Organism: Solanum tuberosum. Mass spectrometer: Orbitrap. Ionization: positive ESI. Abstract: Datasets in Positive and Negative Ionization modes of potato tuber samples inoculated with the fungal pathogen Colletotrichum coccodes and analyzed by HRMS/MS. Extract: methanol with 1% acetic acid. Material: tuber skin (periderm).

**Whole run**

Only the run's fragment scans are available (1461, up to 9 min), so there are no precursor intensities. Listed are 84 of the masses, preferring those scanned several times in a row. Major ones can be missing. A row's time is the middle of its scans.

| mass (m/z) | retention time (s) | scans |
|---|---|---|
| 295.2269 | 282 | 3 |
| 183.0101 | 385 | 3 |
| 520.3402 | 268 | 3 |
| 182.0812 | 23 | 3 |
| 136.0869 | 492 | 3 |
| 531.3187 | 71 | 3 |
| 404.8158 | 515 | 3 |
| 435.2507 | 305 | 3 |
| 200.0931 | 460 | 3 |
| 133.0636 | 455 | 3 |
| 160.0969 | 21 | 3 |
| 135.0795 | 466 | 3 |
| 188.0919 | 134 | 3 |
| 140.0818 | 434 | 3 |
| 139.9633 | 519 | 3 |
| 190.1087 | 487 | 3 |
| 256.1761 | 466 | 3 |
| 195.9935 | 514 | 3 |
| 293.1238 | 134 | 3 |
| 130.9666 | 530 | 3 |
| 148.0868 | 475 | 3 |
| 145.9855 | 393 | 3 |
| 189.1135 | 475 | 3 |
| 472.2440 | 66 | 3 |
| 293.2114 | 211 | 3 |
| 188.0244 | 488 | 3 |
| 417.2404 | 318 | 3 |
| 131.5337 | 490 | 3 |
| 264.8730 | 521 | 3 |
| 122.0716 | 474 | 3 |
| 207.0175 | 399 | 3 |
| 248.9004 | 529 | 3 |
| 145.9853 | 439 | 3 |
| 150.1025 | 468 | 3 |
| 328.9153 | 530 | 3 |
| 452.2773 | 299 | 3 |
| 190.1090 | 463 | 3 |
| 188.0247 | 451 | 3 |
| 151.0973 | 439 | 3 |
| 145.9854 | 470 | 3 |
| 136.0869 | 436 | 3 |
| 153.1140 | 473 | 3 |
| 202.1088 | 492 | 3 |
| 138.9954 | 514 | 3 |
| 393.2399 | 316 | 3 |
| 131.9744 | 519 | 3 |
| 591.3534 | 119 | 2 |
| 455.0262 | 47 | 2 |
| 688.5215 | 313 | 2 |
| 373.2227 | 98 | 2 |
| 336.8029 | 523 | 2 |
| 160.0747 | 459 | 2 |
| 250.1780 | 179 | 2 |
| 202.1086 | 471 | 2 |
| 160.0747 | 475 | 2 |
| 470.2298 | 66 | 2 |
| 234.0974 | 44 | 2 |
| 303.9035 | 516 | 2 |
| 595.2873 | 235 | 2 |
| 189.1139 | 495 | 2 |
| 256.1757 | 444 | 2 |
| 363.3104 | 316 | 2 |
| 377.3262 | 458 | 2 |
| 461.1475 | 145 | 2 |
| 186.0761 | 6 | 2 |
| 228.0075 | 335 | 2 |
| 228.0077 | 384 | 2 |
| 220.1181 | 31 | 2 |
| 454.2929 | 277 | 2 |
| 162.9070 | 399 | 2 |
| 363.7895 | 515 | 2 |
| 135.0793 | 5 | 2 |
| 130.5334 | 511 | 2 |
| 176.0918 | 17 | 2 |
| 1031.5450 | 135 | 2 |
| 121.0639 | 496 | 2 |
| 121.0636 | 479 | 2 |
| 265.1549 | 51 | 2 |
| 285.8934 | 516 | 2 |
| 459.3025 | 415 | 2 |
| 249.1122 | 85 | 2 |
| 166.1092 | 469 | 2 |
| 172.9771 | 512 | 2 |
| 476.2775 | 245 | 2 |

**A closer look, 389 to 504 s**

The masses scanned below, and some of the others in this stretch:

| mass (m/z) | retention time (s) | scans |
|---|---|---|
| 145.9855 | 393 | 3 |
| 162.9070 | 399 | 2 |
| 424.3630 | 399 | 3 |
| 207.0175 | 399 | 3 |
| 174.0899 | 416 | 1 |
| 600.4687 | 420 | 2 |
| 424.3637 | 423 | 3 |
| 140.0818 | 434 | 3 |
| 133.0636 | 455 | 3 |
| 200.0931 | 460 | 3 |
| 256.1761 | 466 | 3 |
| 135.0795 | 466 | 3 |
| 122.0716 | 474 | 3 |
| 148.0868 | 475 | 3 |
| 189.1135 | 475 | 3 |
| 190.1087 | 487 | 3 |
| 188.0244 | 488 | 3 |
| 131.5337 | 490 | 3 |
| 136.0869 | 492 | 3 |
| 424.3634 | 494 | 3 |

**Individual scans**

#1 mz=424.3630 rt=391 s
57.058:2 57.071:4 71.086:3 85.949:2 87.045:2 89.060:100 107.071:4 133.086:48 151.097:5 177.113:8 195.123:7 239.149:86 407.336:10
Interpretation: Likely Laureth-5, CCCCCCCCCCCCOCCOCCOCCOCCOCCO or a close isomer (C22H46O6, [M+NH4]+). Class: Organooxygen compounds.
Fragment ions: 407.336 = C22H47O6+ (loss of NH3); 239.149 = C10H23O6+; 195.123 = C8H19O5+; 151.097 = C6H15O4+; 107.071 = C4H11O3+; 57.071 = C4H9+
Possible structures for C22H46O6 [M+NH4]+ (probability): Laureth-5, CCCCCCCCCCCCOCCOCCOCCOCCOCCO, p=49%; CCCCCCCCCCC(C)OCCOCCOCCOCCOCCO, p=17%; CCCCCCCCCC(CC)OCCOCCOCCOCCOCCO, p=9%; CCCCCCCC(CCCC)OCCOCCOCCOCCOCCO, p=4%; other, p=21%

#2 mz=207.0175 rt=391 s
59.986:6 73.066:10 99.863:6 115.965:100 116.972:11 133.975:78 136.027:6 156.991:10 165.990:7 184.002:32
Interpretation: Likely inorganic or metal-containing ion.

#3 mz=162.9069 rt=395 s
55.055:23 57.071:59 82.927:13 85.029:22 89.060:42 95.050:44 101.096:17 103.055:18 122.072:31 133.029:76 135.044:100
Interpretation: No confident formula. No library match.

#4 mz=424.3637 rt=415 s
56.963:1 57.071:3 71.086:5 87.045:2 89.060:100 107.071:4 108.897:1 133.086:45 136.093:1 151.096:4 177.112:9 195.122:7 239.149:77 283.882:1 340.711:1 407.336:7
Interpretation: Likely Laureth-5, CCCCCCCCCCCCOCCOCCOCCOCCOCCO or a close isomer (C22H46O6, [M+NH4]+). Class: Organooxygen compounds.
Fragment ions: 407.336 = C22H47O6+ (loss of NH3); 239.149 = C10H23O6+; 195.122 = C8H19O5+; 71.086 = C5H11+
Possible structures for C22H46O6 [M+NH4]+ (probability): Laureth-5, CCCCCCCCCCCCOCCOCCOCCOCCOCCO, p=49%; CCCCCCCCCCC(C)OCCOCCOCCOCCOCCO, p=17%; CCCCCCCCCC(CC)OCCOCCOCCOCCOCCO, p=9%; CCCCCCCC(CCCC)OCCOCCOCCOCCOCCO, p=4%; other, p=21%

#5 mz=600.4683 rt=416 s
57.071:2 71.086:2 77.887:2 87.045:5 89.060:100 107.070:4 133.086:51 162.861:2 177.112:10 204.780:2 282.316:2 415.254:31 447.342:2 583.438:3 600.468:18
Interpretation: Likely Polidocanol, CCCCCCCCCCCCOCCOCCOCCOCCOCCOCCOCCOCCOCCO or a close isomer (C30H62O10, [M+NH4]+). Class: Organooxygen compounds.
Fragment ions: 600.468 = C30H66NO10+ precursor; 415.254 = C18H39O10+; 177.112 = C8H17O4+; 133.086 = C6H13O3+; 89.060 = C4H9O2+; 87.045 = C4H7O2+

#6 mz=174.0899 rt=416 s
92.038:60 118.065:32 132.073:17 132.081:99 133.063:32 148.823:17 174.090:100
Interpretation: Losses from the precursor: C2H2O to 132.081. By mass alone: 132.081 C9H10N+, 118.065 C8H8N+. No confident formula. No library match.

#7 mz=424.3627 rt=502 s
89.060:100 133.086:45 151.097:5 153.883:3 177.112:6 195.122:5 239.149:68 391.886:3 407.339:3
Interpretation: [M+NH4]+ of C22H46O6: Laureth-5, CCCCCCCCCCCCOCCOCCOCCOCCOCCO, or an isomer much like it. Class: Organooxygen compounds.
Fragment ions: 239.149 = C10H23O6+; 195.122 = C8H19O5+; 151.097 = C6H15O4+
Possible structures for C22H46O6 [M+NH4]+ (probability): Laureth-5, CCCCCCCCCCCCOCCOCCOCCOCCOCCO, p=35%; CCCCCCCCCCC(C)OCCOCCOCCOCCOCCO, p=6%; other, p=59%

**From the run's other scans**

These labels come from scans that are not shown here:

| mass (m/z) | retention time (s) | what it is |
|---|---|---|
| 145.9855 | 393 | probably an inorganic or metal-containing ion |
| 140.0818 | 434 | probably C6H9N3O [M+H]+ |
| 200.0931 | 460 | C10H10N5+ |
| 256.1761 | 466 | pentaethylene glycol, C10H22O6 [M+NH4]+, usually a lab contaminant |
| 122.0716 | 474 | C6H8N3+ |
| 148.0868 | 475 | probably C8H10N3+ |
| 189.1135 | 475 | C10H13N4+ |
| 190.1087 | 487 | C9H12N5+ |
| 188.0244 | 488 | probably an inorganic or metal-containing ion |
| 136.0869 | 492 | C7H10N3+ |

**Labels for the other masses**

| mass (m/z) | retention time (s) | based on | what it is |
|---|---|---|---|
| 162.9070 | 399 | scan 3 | unknown |
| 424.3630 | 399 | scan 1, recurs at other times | likely Laureth-5 or an isomer, C22H46O6 [M+NH4]+, usually a lab contaminant (perhaps background, or a peak's tail) |
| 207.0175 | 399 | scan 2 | probably an inorganic or metal-containing ion |
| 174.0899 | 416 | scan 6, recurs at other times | unknown (perhaps background, or a peak's tail) |
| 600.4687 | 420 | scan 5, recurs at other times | likely Polidocanol or an isomer, C30H62O10 [M+NH4]+, usually a lab contaminant (perhaps background, or a peak's tail) |
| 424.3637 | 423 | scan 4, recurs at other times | likely Laureth-5 or an isomer, C22H46O6 [M+NH4]+, usually a lab contaminant (perhaps background, or a peak's tail) |
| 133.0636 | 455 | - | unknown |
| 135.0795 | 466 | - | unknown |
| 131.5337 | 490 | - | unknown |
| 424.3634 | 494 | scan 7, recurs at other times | Laureth-5 or an isomer, C22H46O6 [M+NH4]+, usually a lab contaminant (perhaps background, or a peak's tail) |